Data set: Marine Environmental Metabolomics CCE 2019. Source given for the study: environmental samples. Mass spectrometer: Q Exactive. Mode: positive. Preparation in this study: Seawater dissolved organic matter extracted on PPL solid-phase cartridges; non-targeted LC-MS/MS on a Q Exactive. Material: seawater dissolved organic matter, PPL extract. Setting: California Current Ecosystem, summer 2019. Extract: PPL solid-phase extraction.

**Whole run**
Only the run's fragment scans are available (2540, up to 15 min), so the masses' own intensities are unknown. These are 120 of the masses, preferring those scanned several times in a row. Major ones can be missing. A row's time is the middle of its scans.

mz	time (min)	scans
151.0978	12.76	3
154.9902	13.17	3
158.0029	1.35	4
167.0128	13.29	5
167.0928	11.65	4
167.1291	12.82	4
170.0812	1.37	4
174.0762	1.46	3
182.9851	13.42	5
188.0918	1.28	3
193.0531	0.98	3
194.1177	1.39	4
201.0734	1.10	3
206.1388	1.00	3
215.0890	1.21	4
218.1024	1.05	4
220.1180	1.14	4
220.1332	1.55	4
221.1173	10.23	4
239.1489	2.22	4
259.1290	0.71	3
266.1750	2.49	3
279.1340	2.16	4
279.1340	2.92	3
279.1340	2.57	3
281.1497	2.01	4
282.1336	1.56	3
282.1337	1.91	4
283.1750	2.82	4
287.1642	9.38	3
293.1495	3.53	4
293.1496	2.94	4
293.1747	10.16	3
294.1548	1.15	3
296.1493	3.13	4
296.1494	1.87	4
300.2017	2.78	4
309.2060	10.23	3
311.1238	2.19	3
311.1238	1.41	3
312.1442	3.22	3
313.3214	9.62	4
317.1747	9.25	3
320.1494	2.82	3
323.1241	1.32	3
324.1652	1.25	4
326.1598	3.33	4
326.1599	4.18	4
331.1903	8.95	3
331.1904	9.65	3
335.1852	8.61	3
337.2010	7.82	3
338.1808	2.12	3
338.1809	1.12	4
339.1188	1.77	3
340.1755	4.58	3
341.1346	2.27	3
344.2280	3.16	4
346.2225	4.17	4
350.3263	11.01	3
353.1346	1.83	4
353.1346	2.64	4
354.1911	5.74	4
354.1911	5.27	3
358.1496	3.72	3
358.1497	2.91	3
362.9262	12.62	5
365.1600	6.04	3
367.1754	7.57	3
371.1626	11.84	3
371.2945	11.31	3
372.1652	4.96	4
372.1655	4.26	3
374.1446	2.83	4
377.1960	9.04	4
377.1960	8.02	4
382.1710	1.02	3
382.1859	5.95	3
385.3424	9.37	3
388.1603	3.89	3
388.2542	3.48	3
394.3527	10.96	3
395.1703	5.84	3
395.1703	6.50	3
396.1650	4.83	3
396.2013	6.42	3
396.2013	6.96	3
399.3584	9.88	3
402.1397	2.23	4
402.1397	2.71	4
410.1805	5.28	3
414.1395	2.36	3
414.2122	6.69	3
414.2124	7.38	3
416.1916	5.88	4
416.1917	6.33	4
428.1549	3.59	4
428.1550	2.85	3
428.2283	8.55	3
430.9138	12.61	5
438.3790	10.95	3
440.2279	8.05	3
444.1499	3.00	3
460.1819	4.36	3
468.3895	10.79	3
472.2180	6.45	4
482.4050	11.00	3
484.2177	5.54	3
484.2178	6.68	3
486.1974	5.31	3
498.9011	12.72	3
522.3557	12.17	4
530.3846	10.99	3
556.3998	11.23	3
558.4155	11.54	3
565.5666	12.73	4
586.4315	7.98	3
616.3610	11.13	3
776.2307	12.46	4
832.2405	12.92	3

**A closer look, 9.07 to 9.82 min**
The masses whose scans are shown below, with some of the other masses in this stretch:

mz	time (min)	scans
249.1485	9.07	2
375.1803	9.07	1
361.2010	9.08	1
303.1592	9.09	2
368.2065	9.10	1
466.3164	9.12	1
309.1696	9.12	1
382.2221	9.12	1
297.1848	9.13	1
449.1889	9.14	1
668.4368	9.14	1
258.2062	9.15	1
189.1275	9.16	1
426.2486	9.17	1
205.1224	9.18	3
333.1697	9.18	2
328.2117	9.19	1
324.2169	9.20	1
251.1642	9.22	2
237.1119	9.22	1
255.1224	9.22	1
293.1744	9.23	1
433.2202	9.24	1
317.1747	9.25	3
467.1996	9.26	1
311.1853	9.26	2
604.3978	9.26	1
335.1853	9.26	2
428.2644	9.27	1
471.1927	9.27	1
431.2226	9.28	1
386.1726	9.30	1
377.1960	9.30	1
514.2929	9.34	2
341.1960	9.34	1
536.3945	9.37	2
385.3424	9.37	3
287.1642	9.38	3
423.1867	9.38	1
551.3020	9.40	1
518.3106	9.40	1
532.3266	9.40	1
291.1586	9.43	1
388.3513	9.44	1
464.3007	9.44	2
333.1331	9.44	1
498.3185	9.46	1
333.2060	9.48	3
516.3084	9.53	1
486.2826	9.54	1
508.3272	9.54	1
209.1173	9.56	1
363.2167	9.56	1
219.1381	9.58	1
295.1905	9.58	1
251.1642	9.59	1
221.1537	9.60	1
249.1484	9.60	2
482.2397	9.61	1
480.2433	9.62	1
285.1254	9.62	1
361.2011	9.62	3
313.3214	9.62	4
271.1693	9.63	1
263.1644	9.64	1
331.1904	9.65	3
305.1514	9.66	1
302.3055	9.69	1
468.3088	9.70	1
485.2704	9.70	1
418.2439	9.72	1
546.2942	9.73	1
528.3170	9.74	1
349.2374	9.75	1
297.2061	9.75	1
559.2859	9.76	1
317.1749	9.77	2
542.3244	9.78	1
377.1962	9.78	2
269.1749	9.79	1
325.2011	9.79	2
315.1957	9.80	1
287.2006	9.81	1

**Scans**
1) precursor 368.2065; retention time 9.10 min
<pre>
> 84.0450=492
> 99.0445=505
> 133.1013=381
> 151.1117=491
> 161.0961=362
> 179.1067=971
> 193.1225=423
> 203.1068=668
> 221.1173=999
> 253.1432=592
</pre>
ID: Ion formula C19H30NO6+; adduct and structure open. Confidence 0.99.

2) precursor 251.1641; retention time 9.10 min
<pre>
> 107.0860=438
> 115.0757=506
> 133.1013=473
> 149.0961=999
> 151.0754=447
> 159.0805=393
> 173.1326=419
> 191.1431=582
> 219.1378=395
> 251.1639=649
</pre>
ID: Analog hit: Walleminone | C=C1CC(O)C(O)C(C)C(=O)CC2C1CC2(C)C | [M+H-H2O]+ | delta +15.9949 | +O. Ion formula C15H23O3+. The link is tentative.

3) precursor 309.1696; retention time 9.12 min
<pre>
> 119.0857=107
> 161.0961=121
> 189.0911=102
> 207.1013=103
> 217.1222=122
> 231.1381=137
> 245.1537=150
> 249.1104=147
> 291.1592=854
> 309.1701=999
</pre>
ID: Fragments: 291.1592 C17H23O4+, 245.1537 C16H21O2+. Likely formula C17H24O5 ([M+H]+, ion C17H25O5+). Confidence 0.91.

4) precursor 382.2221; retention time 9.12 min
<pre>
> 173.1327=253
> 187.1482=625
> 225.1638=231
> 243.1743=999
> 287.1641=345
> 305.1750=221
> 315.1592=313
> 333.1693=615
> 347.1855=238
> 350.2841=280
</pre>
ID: Likely formula C20H28O6 ([M+NH4]+, ion C20H32NO6+). Confidence 0.99.

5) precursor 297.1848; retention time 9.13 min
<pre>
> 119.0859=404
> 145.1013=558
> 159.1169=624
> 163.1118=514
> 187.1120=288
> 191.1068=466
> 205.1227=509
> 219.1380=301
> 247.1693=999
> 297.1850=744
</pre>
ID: Ion formula C20H25O2+; adduct and structure open. Confidence 1.00.

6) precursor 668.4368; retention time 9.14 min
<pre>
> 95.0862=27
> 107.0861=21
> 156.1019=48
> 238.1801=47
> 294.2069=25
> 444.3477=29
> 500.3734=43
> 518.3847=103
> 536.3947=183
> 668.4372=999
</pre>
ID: Tentative composition C36H62NO10+. Confidence 0.75.

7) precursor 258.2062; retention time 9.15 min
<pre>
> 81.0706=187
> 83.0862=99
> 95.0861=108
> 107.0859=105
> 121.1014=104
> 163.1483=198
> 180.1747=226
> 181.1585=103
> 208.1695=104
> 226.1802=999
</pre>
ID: Assigned product ions: 226.1802 C13H24NO2+, 180.1747 C12H22N+, 163.1483 C12H19+, 81.0706 C6H9+. Ion formula C14H28NO3+; adduct and structure open. Confidence 1.00. Class: Fatty Acyls.

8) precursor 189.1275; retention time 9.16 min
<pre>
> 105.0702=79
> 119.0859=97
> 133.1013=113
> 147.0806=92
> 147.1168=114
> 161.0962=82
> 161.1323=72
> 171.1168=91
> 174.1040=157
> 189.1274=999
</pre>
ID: Ion formula C13H17O+; adduct and structure open. Confidence 1.00.

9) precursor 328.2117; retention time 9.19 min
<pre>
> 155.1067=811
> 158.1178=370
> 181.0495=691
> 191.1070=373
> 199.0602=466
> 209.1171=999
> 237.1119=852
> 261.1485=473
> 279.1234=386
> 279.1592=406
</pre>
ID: Peaks explained: 261.1485 C16H21O3+, 209.1171 C12H17O3+, 155.1067 C9H15O2+. Ion formula C17H30NO5+; adduct and structure open. Confidence 0.99.

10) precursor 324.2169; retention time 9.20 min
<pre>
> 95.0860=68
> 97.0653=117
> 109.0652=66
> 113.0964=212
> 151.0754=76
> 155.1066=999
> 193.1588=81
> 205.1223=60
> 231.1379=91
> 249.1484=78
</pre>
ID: Assigned product ions: 155.1066 C9H15O2+, 113.0964 C7H13O+, 97.0653 C6H9O+. Ion formula C18H30NO4+; adduct and structure open. Confidence 1.00.

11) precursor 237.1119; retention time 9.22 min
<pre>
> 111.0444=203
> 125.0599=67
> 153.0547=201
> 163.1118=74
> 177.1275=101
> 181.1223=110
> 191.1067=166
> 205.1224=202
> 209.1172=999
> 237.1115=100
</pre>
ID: Ion formula C13H17O4+; adduct and structure open. Confidence 0.99.

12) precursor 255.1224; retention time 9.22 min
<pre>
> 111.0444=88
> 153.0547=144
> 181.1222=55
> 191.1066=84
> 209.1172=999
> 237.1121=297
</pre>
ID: Ion formula C13H19O5+; adduct and structure open. Confidence 1.00.

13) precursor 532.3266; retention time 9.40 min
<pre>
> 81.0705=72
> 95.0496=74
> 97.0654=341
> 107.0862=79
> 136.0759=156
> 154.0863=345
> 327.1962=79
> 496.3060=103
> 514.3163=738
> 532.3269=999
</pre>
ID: Peaks explained: 514.3163 C30H44NO6+, 154.0863 C8H12NO2+, 136.0759 C8H10NO+, 97.0654 C6H9O+. Likely formula C30H45NO7 ([M+H]+, ion C30H46NO7+). Confidence 0.83.

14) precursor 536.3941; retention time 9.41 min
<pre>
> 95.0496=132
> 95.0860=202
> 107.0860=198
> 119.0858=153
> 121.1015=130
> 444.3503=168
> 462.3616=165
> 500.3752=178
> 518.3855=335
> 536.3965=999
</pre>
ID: Assigned product ions: 518.3855 C31H52NO5+, 95.0860 C7H11+. Ion formula C31H54NO6+; adduct and structure open. Confidence 0.92.

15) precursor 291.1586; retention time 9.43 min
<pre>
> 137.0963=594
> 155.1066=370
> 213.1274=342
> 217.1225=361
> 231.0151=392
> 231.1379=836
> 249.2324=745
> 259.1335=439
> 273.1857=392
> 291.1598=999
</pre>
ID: Ion formula C17H23O4+; adduct and structure open. Confidence 1.00.

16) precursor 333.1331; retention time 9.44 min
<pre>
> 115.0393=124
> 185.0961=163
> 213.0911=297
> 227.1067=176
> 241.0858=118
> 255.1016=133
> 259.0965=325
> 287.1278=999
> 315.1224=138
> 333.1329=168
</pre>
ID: Fragment formulas: 287.1278 C17H19O4+, 259.0965 C15H15O4+, 213.0911 C14H13O2+. Likely formula C18H20O6 ([M+H]+, ion C18H21O6+). Confidence 0.90.

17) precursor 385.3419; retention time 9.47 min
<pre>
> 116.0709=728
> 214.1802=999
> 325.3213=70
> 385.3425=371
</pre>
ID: Likely formula C22H44N2O3 ([M+H]+, ion C22H45N2O3+). Confidence 0.99. Class: Organonitrogen compounds.

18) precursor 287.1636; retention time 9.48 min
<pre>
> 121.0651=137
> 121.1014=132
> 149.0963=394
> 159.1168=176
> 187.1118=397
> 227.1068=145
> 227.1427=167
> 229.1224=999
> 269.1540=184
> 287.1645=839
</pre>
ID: Ion formula C18H23O3+; adduct and structure open. Confidence 1.00.

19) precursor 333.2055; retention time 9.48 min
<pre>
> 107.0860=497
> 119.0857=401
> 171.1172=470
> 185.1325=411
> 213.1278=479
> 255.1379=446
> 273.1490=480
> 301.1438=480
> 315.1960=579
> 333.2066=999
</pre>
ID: Assigned ions: 315.1960 C20H27O3+, 273.1490 C17H21O3+, 255.1379 C17H19O2+, 213.1278 C15H17O+, 171.1172 C13H15+, 107.0860 C8H11+. Ion formula C20H29O4+; adduct and structure open. Confidence 1.00.

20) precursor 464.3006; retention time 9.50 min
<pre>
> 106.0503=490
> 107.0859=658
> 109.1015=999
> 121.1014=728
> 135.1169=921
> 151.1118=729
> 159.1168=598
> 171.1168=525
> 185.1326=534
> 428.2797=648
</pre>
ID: Fragments: 151.1118 C10H15O+, 135.1169 C10H15+, 109.1015 C8H13+. Ion formula C26H42NO6+; adduct and structure open. Confidence 1.00.

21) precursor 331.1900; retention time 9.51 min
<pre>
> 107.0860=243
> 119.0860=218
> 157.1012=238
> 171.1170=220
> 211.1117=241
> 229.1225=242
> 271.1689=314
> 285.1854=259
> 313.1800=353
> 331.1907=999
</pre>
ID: Ion formula C20H27O4+; adduct and structure open. Confidence 0.99.

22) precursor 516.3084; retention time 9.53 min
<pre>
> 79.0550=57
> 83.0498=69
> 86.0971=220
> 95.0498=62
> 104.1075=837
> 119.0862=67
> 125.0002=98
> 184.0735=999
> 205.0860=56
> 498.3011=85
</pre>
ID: Fragments: 184.0735 C5H15NO4P+, 104.1075 C5H14NO+. Level 3: LPC 18:4 | C26H46NO7P | [M+H]+.

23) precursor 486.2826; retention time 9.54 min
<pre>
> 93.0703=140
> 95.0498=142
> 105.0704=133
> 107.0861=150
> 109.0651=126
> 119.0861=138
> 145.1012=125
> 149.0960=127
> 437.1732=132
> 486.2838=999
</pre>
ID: Ion formula C26H41NNaO6+; adduct and structure open. This ion alone may not settle the call. Confidence 0.98.

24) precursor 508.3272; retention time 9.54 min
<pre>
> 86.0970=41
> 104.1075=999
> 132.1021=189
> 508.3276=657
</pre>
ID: Peaks explained: 132.1021 C6H14NO2+, 104.1075 C5H14NO+, 86.0970 C5H12N+. Ion formula C28H46NO7+; adduct and structure open. Confidence 0.93.

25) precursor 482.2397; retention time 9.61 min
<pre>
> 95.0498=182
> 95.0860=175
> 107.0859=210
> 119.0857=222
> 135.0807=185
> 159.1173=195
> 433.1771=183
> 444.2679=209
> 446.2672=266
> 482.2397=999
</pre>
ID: Likely formula C24H32O9 ([M+NH4]+, ion C24H36NO9+). A better scan would help confirm this. Confidence 0.85.

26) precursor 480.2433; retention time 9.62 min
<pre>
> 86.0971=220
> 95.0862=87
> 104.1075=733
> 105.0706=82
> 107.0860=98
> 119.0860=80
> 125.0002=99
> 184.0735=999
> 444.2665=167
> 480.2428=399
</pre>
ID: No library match. No confident formula. Losses from the precursor: HCl to 444.2665. Low-mass fragments fit 107.0860 C8H11+, 105.0706 C8H9+, 104.1075 C5H14NO+, 95.0862 C7H11+, 86.0971 C5H12N+. Commonly read as 104.1075 (choline), though other structures fit.

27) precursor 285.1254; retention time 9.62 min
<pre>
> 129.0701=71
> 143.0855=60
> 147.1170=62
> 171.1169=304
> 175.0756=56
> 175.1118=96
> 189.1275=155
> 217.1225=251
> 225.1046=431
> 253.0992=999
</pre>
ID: Peaks explained: 253.0992 C14H18ClO2+, 225.1046 C13H18ClO+. Tentative composition C15H22ClO3+. Confidence 0.64.

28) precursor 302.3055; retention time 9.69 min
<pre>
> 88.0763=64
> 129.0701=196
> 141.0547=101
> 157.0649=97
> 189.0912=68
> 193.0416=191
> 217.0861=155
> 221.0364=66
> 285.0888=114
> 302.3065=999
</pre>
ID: Ion formula C18H40NO2+; adduct and structure open.

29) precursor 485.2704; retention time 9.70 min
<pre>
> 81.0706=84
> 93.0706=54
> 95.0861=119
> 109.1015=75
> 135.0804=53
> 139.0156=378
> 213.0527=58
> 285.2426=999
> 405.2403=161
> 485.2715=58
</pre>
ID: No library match. No confident formula. Low-mass fragments fit 135.0804 C9H11O+, 109.1015 C8H13+, 95.0861 C7H11+, 93.0706 C7H9+, 81.0706 C6H9+.

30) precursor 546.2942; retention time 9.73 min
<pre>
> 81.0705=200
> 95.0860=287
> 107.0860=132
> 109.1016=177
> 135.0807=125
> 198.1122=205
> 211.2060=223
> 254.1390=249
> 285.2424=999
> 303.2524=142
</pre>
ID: Peaks explained: 285.2424 C17H33O3+, 95.0860 C7H11+. Tentative composition C23H48NO11S+. Confidence 0.65.

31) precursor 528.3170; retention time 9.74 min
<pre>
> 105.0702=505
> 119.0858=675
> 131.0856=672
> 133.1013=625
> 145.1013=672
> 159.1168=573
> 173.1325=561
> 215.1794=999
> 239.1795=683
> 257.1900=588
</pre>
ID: Fragments: 239.1795 C18H23+, 215.1794 C16H23+. Tentative composition C27H46NO9+. Confidence 0.60.

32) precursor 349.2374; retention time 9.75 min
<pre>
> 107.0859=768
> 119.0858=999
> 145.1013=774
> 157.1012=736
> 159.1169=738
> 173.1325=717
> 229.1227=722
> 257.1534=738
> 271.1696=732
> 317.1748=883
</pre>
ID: Likely formula C21H32O4 ([M+H]+, ion C21H33O4+). Confidence 0.85.

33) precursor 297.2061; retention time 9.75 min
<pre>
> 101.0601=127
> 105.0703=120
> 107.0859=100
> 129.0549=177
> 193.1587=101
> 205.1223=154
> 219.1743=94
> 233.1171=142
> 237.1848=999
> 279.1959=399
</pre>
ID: Tentative composition C17H29O4+. Confidence 0.75.

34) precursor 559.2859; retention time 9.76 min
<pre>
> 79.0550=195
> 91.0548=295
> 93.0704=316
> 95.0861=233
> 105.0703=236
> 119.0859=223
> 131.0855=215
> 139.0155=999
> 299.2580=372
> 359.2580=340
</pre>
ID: Tentative composition C28H48O7PS+. Confidence 0.85.

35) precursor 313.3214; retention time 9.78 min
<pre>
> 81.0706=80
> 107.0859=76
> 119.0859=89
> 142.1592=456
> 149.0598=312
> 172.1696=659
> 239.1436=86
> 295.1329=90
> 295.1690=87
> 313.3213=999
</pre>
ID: Likely formula C19H40N2O ([M+H]+, ion C19H41N2O+). Confidence 0.89. Class: Carboxylic acids and derivatives.

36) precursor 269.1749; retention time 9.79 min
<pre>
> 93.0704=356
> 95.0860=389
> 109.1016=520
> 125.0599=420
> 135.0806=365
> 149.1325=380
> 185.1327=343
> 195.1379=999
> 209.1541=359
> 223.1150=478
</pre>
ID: Likely formula C15H24O4 ([M+H]+, ion C15H25O4+). Confidence 0.83.

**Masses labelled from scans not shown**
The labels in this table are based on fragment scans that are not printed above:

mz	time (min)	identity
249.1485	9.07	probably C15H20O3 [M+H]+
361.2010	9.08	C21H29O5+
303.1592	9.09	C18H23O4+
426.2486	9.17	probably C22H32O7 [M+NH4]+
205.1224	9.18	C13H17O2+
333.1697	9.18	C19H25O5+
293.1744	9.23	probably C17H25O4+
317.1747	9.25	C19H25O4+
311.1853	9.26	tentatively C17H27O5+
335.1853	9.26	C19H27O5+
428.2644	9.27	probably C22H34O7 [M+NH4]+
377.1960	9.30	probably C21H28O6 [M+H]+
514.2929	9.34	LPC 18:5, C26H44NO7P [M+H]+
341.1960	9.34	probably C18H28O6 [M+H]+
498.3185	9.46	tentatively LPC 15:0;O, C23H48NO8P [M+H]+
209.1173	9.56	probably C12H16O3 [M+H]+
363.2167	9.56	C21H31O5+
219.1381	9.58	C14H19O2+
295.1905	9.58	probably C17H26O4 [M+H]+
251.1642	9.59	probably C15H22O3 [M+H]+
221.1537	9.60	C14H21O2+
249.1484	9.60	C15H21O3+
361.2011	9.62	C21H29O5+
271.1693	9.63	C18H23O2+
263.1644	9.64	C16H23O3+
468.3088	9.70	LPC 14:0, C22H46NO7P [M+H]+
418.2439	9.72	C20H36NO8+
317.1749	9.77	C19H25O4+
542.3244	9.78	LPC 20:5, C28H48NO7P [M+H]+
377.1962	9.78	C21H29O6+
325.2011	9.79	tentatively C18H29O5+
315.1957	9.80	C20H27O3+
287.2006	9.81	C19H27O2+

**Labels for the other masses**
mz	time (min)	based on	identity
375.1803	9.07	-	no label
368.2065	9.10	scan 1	C19H30NO6+
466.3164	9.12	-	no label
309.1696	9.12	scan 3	probably C17H24O5 [M+H]+
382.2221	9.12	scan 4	probably C20H28O6 [M+NH4]+
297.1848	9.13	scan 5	C20H25O2+
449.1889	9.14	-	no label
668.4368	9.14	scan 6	tentatively C36H62NO10+
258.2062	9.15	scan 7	C14H28NO3+
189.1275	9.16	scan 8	C13H17O+
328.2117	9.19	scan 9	C17H30NO5+
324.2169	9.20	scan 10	C18H30NO4+
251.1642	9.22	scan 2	C15H23O3+
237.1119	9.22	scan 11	C13H17O4+
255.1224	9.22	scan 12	C13H19O5+
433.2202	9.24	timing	probably [M+Na]+ of the molecule that gives 428.2644 (C22H34O7)
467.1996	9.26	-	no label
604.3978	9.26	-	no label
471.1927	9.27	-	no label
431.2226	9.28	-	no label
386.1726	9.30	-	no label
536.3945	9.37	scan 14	C31H54NO6+
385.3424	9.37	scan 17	probably C22H44N2O3 [M+H]+
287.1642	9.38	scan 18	C18H23O3+
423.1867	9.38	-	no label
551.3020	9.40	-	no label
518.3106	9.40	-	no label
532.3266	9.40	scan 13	probably C30H45NO7 [M+H]+
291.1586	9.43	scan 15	C17H23O4+
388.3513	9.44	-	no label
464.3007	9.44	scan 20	C26H42NO6+
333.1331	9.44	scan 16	probably C18H20O6 [M+H]+
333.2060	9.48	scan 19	C20H29O4+
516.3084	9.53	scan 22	LPC 18:4, C26H46NO7P [M+H]+
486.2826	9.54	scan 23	probably C26H41NNaO6+
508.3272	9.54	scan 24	C28H46NO7+
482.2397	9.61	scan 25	probably C24H32O9 [M+NH4]+
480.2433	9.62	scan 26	no label
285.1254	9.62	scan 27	tentatively C15H22ClO3+
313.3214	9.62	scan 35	probably C19H40N2O [M+H]+
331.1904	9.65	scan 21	C20H27O4+
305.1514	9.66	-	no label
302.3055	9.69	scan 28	probably C18H40NO2+
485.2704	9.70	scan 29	no label
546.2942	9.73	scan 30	tentatively C23H48NO11S+
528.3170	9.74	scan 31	tentatively C27H46NO9+
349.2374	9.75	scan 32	probably C21H32O4 [M+H]+
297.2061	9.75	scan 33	tentatively C17H29O4+
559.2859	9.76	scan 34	tentatively C28H48O7PS+
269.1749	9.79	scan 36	probably C15H24O4 [M+H]+

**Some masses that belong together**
- At 9.27 min, 2 masses probably come from one molecule, C22H34O7: 428.2644 [M+NH4]+ and 433.2202 [M+Na]+.